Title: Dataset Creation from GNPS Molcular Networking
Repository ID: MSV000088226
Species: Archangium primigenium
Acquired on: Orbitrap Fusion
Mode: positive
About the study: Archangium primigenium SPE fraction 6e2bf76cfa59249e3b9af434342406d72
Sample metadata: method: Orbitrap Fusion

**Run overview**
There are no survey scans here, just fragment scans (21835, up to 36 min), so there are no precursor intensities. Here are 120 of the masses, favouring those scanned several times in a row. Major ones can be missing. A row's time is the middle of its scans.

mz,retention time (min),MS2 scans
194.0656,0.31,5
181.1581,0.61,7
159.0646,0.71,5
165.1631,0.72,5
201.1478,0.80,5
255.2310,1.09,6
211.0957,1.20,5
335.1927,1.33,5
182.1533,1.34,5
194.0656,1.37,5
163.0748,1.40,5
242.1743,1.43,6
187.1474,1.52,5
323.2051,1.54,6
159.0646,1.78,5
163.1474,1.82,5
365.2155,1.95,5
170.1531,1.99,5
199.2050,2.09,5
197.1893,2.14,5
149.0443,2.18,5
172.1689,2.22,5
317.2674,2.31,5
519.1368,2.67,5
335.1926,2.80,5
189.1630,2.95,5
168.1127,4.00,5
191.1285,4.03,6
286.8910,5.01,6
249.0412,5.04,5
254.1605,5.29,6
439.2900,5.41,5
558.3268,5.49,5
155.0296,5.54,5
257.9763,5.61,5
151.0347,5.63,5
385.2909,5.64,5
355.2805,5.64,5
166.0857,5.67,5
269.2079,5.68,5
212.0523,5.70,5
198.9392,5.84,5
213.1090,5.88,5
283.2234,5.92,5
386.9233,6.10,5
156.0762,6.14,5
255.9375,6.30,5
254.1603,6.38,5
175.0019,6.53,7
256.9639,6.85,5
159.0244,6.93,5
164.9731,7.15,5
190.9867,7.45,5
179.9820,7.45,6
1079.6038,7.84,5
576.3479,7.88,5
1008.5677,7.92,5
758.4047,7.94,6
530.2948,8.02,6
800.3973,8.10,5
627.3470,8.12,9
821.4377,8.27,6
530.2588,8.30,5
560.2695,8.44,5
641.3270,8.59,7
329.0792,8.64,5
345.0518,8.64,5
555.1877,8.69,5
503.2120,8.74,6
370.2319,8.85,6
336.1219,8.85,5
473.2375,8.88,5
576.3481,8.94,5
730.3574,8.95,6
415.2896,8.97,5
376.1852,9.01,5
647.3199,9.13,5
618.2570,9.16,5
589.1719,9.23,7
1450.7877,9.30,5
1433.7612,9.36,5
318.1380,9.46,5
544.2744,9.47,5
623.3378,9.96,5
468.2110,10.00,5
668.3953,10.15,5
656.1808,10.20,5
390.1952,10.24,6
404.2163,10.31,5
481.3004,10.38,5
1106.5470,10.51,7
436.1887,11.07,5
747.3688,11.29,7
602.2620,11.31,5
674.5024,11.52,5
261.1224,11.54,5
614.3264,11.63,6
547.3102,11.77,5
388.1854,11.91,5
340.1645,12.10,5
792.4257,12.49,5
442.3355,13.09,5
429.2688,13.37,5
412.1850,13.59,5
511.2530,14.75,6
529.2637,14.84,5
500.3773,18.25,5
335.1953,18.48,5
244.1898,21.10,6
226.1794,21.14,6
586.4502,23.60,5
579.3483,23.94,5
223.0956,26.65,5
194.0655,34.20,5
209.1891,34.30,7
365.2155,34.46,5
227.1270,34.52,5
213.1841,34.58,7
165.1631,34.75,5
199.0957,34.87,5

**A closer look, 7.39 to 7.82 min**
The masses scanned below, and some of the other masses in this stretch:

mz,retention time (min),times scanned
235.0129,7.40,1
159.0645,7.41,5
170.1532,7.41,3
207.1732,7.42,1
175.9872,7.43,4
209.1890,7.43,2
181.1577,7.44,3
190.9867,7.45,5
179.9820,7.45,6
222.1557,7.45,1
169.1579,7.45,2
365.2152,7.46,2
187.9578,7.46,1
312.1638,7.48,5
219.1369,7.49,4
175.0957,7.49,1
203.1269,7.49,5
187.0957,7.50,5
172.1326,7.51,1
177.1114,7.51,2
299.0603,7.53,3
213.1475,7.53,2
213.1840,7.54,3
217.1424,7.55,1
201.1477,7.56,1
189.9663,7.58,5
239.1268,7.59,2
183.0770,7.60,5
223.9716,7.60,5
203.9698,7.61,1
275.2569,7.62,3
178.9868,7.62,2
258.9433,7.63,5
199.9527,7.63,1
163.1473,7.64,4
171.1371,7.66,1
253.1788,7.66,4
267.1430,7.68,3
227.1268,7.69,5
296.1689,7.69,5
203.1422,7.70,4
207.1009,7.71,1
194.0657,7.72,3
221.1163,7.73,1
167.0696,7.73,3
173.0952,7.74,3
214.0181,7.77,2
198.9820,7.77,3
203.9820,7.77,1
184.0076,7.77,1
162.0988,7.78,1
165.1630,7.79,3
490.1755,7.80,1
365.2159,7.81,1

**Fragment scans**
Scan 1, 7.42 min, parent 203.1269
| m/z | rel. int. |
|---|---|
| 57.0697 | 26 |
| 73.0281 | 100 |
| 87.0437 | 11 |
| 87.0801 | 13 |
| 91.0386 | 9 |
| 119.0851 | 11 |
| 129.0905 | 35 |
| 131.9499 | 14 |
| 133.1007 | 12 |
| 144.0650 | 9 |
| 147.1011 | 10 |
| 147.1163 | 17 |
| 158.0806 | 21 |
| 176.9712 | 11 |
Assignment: C10H19O4+; most likely C10H18O4 as [M+H]+. No structure assigned. (p = 0.84).
Peaks: 147.1011 C7H15O3+ | 129.0905 C7H13O2+ | 119.0851 C9H11+ | 91.0386 C3H7O3+ | 87.0801 C5H11O+ | 87.0437 C4H7O2+ | 73.0281 C3H5O2+ | 57.0697 C4H9+

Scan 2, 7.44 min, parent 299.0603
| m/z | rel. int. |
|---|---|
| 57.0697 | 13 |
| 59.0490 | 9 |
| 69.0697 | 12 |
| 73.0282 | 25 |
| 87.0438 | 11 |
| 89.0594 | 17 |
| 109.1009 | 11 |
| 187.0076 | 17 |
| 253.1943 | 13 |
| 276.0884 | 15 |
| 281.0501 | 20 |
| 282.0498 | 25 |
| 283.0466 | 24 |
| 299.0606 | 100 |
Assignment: Mass differences fit H2O to 281.0501. By mass alone: 89.0594 C4H9O2+, 87.0438 C4H7O2+, 73.0282 C3H5O2+, 69.0697 C5H9+, 59.0490 C3H7O+, 57.0697 C4H9+. Possible markers: 89.0594 (polyethylene glycol unit). No formula scored well. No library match.

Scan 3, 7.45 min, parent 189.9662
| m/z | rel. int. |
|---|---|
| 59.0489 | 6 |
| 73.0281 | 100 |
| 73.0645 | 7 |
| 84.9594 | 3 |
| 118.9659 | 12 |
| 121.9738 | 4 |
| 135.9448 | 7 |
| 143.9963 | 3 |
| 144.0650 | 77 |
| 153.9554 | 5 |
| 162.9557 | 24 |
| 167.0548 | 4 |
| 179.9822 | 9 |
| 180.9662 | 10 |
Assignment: Likely inorganic or metal-containing ion. (p = 0.80)

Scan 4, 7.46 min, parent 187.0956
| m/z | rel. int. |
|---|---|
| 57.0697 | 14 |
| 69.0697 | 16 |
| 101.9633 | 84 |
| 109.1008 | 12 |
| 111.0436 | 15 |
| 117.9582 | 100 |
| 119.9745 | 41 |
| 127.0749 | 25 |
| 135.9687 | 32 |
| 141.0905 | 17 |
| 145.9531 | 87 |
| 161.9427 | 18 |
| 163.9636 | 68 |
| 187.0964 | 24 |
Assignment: The ion is C9H15O4+. Another ion of the same compound would help confirm this. Much of the strong signal is not assigned to this ion.

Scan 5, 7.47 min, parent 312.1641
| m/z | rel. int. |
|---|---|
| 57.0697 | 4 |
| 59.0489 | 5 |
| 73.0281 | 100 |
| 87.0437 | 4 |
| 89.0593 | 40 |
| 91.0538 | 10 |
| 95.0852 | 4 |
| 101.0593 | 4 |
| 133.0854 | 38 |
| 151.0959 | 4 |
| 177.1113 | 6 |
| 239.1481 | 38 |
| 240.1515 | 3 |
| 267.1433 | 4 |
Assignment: C12H26NO8+; most likely C12H22O8 as [M+NH4]+. No structure assigned. (p = 0.76).
Structure candidates for C12H22O8 [M+NH4]+, most likely first: O=COCCOCCOCCOCCOCCOC=O (in silico) (14%) | O=C(O)CCOCCOCCOCCOCCC(=O)O (7%) | something else (79%)
Peaks: 267.1433 C11H23O7+ | 239.1481 C10H23O6+ | 177.1113 C8H17O4+ | 133.0854 C6H13O3+ | 101.0593 C5H9O2+ | 91.0538 C7H7+ | 89.0593 C4H9O2+ | 73.0281 C3H5O2+ | 59.0489 C3H7O+ | 57.0697 C4H9+

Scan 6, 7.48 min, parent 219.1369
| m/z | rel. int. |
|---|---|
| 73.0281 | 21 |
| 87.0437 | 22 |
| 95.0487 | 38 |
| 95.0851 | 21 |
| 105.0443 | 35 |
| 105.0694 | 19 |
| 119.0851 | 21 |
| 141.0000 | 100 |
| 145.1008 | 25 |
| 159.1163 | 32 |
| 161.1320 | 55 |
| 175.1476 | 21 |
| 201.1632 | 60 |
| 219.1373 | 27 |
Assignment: C14H19O2+; most likely C14H18O2 as [M+H]+. No structure assigned. (p = 0.77).
Peaks: 219.1373 precursor | 175.1476 C13H19+ | 161.1320 C12H17+ | 159.1163 C12H15+ | 145.1008 C11H13+ | 119.0851 C9H11+ | 105.0694 C8H9+ | 95.0851 C7H11+ | 95.0487 C6H7O+ | 87.0437 C4H7O2+ | 73.0281 C3H5O2+

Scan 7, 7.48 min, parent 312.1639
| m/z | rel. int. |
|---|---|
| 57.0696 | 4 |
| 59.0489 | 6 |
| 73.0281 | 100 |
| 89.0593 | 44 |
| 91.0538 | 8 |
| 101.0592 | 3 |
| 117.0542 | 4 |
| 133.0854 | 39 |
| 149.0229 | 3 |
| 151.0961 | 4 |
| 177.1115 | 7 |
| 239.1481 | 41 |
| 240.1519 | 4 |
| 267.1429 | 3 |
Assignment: C12H26NO8+; most likely C12H22O8 as [M+NH4]+. No structure assigned. (p = 0.76).
Structure candidates for C12H22O8 [M+NH4]+, most likely first: O=COCCOCCOCCOCCOCCOC=O (in silico) (14%) | O=C(O)CCOCCOCCOCCOCCC(=O)O (7%) | something else (79%)
Peaks: 239.1481 C10H23O6+ | 177.1115 C8H17O4+ | 151.0961 C6H15O4+ | 133.0854 C6H13O3+ | 117.0542 C5H9O3+ | 91.0538 C7H7+ | 89.0593 C4H9O2+ | 73.0281 C3H5O2+ | 59.0489 C3H7O+

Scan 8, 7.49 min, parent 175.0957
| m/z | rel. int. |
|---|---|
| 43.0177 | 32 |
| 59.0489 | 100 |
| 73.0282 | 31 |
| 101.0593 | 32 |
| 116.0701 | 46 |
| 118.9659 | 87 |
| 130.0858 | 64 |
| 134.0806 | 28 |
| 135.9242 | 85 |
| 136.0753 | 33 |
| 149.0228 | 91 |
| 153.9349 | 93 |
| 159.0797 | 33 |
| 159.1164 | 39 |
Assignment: C8H15O4+; most likely C8H14O4 as [M+H]+. No structure assigned. Much of the strong signal is not assigned to this ion.

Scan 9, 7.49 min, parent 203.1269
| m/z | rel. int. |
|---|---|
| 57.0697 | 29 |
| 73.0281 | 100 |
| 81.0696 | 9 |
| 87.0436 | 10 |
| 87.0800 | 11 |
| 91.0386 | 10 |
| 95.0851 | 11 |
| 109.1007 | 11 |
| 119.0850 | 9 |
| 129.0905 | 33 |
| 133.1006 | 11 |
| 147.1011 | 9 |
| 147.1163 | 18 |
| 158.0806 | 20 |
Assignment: C10H19O4+; most likely C10H18O4 as [M+H]+. No structure assigned. (p = 0.86).
Peaks: 147.1011 C7H15O3+ | 129.0905 C7H13O2+ | 119.0850 C9H11+ | 109.1007 C8H13+ | 95.0851 C7H11+ | 91.0386 C3H7O3+ | 87.0800 C5H11O+ | 87.0436 C4H7O2+ | 81.0696 C6H9+ | 73.0281 C3H5O2+ | 57.0697 C4H9+

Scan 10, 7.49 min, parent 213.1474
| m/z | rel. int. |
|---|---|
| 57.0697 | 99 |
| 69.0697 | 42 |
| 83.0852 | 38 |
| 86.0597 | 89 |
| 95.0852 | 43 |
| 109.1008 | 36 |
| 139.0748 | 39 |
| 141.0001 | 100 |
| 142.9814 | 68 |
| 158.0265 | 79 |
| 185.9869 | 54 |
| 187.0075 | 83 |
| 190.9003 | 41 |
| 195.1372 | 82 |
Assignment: C12H21O3+; most likely C12H20O3 as [M+H]+. No structure assigned. (p = 0.89).
Peaks: 195.1372 C12H19O2+ | 139.0748 C8H11O2+ | 109.1008 C8H13+ | 95.0852 C7H11+ | 83.0852 C6H11+ | 69.0697 C5H9+ | 57.0697 C4H9+

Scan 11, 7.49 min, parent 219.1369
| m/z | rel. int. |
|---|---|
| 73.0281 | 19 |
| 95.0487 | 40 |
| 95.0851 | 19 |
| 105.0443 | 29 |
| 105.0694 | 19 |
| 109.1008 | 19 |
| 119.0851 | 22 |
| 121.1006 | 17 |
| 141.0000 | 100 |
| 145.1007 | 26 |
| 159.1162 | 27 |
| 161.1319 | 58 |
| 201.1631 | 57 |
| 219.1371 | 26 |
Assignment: C14H19O2+; most likely C14H18O2 as [M+H]+. No structure assigned. (p = 0.78).
Peaks: 219.1371 precursor | 161.1319 C12H17+ | 159.1162 C12H15+ | 145.1007 C11H13+ | 121.1006 C9H13+ | 119.0851 C9H11+ | 109.1008 C8H13+ | 105.0694 C8H9+ | 95.0851 C7H11+ | 95.0487 C6H7O+ | 73.0281 C3H5O2+

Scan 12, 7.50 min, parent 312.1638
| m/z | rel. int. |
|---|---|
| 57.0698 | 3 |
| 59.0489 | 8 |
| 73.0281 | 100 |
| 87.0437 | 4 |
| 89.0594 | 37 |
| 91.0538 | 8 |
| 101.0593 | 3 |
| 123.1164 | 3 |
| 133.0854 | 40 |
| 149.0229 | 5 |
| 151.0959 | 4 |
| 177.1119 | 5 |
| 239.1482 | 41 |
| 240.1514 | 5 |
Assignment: C12H26NO8+; most likely C12H22O8 as [M+NH4]+. No structure assigned. (p = 0.76).
Structure candidates for C12H22O8 [M+NH4]+, most likely first: O=COCCOCCOCCOCCOCCOC=O (in silico) (14%) | O=C(O)CCOCCOCCOCCOCCC(=O)O (7%) | something else (79%)
Peaks: 239.1482 C10H23O6+ | 177.1119 C8H17O4+ | 151.0959 C6H15O4+ | 149.0229 C8H5O3+ | 133.0854 C6H13O3+ | 91.0538 C7H7+ | 89.0594 C4H9O2+ | 87.0437 C4H7O2+ | 73.0281 C3H5O2+ | 59.0489 C3H7O+

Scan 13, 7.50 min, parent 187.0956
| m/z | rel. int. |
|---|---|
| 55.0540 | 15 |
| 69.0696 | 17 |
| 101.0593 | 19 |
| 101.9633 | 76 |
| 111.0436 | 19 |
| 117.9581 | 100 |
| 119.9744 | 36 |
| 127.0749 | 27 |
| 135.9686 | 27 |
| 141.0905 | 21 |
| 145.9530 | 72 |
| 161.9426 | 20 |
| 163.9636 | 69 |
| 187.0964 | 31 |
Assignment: The ion is C9H15O4+. Another ion of the same compound would help confirm this. Much of the strong signal is not assigned to this ion.

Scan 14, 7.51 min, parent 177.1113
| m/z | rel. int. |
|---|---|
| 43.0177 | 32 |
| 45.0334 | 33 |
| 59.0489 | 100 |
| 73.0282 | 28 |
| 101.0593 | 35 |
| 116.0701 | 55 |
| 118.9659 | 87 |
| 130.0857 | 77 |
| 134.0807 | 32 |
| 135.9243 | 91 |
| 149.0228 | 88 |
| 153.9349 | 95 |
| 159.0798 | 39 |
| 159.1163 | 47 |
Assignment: C8H17O4+; most likely C8H16O4 as [M+H]+. No structure assigned. Much of the strong signal is not assigned to this ion.

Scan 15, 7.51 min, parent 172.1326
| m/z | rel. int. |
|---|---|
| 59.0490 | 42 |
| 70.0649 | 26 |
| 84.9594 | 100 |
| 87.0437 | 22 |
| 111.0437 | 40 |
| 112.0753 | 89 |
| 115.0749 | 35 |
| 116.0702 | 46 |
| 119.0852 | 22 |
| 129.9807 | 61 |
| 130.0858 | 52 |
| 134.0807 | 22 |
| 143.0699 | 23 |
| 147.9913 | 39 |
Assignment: Best ion formula, uncertain: C9H18NO2+. Much of the strong signal is not assigned to this ion.

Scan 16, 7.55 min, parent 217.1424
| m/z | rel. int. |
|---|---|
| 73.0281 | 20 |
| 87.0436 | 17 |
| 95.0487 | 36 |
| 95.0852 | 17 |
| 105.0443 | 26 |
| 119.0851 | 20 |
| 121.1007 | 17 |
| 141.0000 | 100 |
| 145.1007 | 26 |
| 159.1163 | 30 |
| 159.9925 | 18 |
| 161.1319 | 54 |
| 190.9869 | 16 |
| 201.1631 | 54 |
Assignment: Best ion formula, uncertain: C11H21O4+. Much of the strong signal is not assigned to this ion.

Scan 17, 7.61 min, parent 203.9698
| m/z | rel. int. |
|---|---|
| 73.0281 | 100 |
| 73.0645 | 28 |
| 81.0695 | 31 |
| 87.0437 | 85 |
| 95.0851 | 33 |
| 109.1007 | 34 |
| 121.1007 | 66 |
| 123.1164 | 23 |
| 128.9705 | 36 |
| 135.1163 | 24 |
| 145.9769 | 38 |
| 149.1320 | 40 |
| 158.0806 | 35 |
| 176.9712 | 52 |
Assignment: No formula scored well. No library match.

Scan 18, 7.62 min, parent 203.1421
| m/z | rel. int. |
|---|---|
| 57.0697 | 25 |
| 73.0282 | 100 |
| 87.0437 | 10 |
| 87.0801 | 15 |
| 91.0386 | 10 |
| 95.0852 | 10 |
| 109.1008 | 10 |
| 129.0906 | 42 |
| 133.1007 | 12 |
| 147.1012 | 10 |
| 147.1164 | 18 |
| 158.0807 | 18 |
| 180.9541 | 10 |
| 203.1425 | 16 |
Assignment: The ion is C14H19O+. Much of the strong signal is not assigned to this ion.

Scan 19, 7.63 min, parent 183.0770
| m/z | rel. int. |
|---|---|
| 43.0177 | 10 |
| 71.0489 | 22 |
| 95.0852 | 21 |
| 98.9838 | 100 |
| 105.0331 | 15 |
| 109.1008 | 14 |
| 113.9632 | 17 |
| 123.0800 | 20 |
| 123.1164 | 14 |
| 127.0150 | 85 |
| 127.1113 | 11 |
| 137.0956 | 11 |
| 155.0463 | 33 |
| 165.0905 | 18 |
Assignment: Tentatively Triethyl phosphate, CCOP(=O)(OCC)OCC or a related isomer (C6H15O4P, [M+H]+). (p = 0.60).
Structure candidates for C6H15O4P [M+H]+, most likely first: Triethyl phosphate, CCOP(=O)(OCC)OCC (18%) | something else (82%)
Peaks: 155.0463 C4H12O4P+ | 127.0150 C2H8O4P+ | 98.9838 H4O4P+ | 71.0489 C4H7O+ | 43.0177 C2H3O+

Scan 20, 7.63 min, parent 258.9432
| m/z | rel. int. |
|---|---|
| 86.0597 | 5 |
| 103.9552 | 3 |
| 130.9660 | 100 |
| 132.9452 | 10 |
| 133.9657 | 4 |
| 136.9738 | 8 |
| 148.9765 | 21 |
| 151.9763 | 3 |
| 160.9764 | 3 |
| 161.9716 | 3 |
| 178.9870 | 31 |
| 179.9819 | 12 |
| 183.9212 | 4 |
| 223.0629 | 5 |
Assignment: Likely inorganic or metal-containing ion. (p = 0.80)

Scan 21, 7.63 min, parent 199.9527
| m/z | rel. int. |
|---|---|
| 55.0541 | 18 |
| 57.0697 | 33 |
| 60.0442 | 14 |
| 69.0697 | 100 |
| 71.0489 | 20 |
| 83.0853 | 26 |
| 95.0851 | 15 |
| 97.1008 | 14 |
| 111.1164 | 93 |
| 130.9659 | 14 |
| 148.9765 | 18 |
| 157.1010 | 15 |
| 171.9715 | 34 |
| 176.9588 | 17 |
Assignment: No formula scored well. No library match.

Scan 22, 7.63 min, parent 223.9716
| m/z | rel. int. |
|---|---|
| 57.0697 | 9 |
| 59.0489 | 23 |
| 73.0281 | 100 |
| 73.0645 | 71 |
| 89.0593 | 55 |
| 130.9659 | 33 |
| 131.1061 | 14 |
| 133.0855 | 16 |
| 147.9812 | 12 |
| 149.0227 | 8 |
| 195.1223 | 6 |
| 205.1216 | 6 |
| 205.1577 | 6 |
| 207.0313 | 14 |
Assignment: No formula scored well. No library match.

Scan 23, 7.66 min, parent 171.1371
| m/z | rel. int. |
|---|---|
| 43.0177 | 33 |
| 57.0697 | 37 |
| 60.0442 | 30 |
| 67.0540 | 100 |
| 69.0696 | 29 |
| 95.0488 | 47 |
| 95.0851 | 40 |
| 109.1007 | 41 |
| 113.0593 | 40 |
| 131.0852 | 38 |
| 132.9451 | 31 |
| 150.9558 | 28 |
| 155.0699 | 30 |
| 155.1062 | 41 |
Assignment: C10H19O2+; most likely C10H18O2 as [M+H]+. No structure assigned. (p = 0.93).
Peaks: 155.1062 C9H15O2+ | 113.0593 C6H9O2+ | 109.1007 C8H13+ | 95.0851 C7H11+ | 69.0696 C5H9+ | 67.0540 C5H7+ | 57.0697 C4H9+ | 43.0177 C2H3O+

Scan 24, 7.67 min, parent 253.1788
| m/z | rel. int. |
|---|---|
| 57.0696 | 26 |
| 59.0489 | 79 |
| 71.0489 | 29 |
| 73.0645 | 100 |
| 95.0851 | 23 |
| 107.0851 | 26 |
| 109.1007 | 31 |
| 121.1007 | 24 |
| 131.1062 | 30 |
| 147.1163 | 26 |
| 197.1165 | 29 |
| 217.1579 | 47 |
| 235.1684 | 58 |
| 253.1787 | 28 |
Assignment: C15H25O3+; most likely C15H24O3 as [M+H]+. No structure assigned. (p = 0.98).
Peaks: 253.1787 precursor | 235.1684 C15H23O2+ | 217.1579 C15H21O+ | 197.1165 C11H17O3+ | 147.1163 C11H15+ | 131.1062 C7H15O2+ | 121.1007 C9H13+ | 109.1007 C8H13+ | 107.0851 C8H11+ | 95.0851 C7H11+ | 73.0645 C4H9O+ | 71.0489 C4H7O+ | 59.0489 C3H7O+ | 57.0696 C4H9+

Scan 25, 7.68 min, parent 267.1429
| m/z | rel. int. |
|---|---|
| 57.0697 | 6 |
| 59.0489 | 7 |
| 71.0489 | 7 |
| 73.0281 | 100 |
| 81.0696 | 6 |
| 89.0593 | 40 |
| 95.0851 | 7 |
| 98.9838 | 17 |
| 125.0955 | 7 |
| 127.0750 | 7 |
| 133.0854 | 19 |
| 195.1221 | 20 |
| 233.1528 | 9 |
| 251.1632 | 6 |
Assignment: C11H23O7+; most likely C11H22O7 as [M+H]+. No structure assigned. (p = 0.81).
Peaks: 195.1221 C8H19O5+ | 133.0854 C6H13O3+ | 127.0750 C7H11O2+ | 125.0955 C8H13O+ | 95.0851 C7H11+ | 89.0593 C4H9O2+ | 81.0696 C6H9+ | 73.0281 C3H5O2+ | 71.0489 C4H7O+ | 59.0489 C3H7O+ | 57.0697 C4H9+

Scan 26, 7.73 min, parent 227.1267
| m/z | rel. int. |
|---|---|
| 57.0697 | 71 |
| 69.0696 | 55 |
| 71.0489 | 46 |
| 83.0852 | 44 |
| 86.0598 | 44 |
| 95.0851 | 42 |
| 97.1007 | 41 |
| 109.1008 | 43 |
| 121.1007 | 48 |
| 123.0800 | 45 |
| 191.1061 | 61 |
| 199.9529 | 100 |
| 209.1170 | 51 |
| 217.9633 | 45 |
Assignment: C12H19O4+; most likely C12H18O4 as [M+H]+. No structure assigned. (p = 0.90).
Peaks: 209.1170 C12H17O3+ | 191.1061 C12H15O2+ | 123.0800 C8H11O+ | 121.1007 C9H13+ | 109.1008 C8H13+ | 97.1007 C7H13+ | 95.0851 C7H11+ | 83.0852 C6H11+ | 71.0489 C4H7O+ | 69.0696 C5H9+ | 57.0697 C4H9+

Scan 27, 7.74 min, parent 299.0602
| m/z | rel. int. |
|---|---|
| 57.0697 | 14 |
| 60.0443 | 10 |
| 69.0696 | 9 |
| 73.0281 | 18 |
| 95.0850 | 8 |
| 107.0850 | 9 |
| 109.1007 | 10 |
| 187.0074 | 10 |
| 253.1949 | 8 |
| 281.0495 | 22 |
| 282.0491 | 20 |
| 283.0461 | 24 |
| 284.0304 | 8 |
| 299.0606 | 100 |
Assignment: Mass differences fit H2O to 281.0495. By mass alone: 95.0850 C7H11+, 73.0281 C3H5O2+, 69.0696 C5H9+, 60.0443 C2H6NO+, 57.0697 C4H9+. No formula scored well. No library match.

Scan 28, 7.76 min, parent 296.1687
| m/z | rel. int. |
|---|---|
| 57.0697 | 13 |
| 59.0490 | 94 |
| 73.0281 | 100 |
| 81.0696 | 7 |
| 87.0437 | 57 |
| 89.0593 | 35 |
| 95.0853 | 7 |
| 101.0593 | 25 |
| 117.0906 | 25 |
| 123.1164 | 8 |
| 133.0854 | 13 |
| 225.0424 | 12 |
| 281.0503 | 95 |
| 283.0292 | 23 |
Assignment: C12H26NO7+; most likely C12H22O7 as [M+NH4]+. No structure assigned. (p = 0.93).
Peaks: 133.0854 C6H13O3+ | 123.1164 C9H15+ | 117.0906 C6H13O2+ | 101.0593 C5H9O2+ | 95.0853 C7H11+ | 89.0593 C4H9O2+ | 87.0437 C4H7O2+ | 81.0696 C6H9+ | 73.0281 C3H5O2+ | 59.0490 C3H7O+ | 57.0697 C4H9+

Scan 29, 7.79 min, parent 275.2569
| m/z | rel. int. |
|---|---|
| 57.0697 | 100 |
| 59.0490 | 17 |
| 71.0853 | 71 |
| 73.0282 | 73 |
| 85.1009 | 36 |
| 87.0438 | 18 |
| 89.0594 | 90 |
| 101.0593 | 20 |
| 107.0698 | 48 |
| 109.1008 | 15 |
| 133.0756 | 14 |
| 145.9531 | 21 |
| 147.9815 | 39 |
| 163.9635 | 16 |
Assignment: C16H35O3+; most likely C16H34O3 as [M+H]+. No structure assigned. This scan alone may not settle the call. (p = 0.89).
Structure candidates for C16H34O3 [M+H]+, most likely first: 2-(2-dodecoxyethoxy)ethanol, CCCCCCCCCCCCOCCOCCO (10%) | something else (90%)
Peaks: 109.1008 C8H13+ | 107.0698 C4H11O3+ | 101.0593 C5H9O2+ | 87.0438 C4H7O2+ | 85.1009 C6H13+ | 73.0282 C3H5O2+ | 71.0853 C5H11+ | 59.0490 C3H7O+ | 57.0697 C4H9+

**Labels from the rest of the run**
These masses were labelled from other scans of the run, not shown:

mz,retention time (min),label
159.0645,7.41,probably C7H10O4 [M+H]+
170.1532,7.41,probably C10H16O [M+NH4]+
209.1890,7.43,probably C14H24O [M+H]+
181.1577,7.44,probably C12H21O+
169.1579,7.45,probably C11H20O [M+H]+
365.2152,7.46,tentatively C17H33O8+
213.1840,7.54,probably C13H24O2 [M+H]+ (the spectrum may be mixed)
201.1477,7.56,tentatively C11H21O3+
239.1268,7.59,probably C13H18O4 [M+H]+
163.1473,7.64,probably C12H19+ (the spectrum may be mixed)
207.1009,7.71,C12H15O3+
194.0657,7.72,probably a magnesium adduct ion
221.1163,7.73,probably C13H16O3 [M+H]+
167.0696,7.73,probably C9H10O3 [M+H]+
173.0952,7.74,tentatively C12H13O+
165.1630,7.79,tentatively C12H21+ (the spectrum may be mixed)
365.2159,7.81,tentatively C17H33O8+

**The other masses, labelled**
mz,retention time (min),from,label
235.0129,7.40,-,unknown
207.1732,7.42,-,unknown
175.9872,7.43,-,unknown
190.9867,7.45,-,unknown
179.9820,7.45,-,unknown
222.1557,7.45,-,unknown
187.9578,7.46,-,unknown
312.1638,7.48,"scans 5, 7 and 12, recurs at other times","probably C12H22O8 [M+NH4]+ (perhaps background, or a peak's tail)"
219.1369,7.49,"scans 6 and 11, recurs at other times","probably C14H18O2 [M+H]+ (perhaps background, or a peak's tail)"
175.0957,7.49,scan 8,probably C8H14O4 [M+H]+ (the spectrum may be mixed)
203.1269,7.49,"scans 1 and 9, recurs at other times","probably C10H18O4 [M+H]+ (perhaps background, or a peak's tail)"
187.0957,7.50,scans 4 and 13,probably C9H15O4+ (the spectrum may be mixed)
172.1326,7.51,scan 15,tentatively C9H18NO2+ (the spectrum may be mixed)
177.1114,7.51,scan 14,probably C8H16O4 [M+H]+ (the spectrum may be mixed)
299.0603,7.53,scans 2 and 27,unknown
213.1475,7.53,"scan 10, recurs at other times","probably C12H20O3 [M+H]+ (perhaps background, or a peak's tail)"
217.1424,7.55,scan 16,tentatively C11H21O4+ (the spectrum may be mixed)
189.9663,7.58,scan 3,probably an inorganic or metal-containing ion
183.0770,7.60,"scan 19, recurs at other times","tentatively Triethyl phosphate or an isomer, C6H15O4P [M+H]+, usually a lab contaminant (perhaps background, or a peak's tail)"
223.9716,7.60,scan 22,unknown
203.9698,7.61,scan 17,unknown
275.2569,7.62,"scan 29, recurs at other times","probably C16H34O3 [M+H]+ (perhaps background, or a peak's tail)"
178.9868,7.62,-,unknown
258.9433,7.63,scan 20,probably an inorganic or metal-containing ion
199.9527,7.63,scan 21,unknown
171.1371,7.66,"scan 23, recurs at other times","probably C10H18O2 [M+H]+ (perhaps background, or a peak's tail)"
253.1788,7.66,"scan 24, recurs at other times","probably C15H24O3 [M+H]+ (perhaps background, or a peak's tail)"
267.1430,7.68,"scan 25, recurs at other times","probably C11H22O7 [M+H]+ (perhaps background, or a peak's tail)"
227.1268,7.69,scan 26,probably C12H18O4 [M+H]+
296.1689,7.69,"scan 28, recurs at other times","probably C12H22O7 [M+NH4]+ (perhaps background, or a peak's tail)"
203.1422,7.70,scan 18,probably C14H19O+ (the spectrum may be mixed)
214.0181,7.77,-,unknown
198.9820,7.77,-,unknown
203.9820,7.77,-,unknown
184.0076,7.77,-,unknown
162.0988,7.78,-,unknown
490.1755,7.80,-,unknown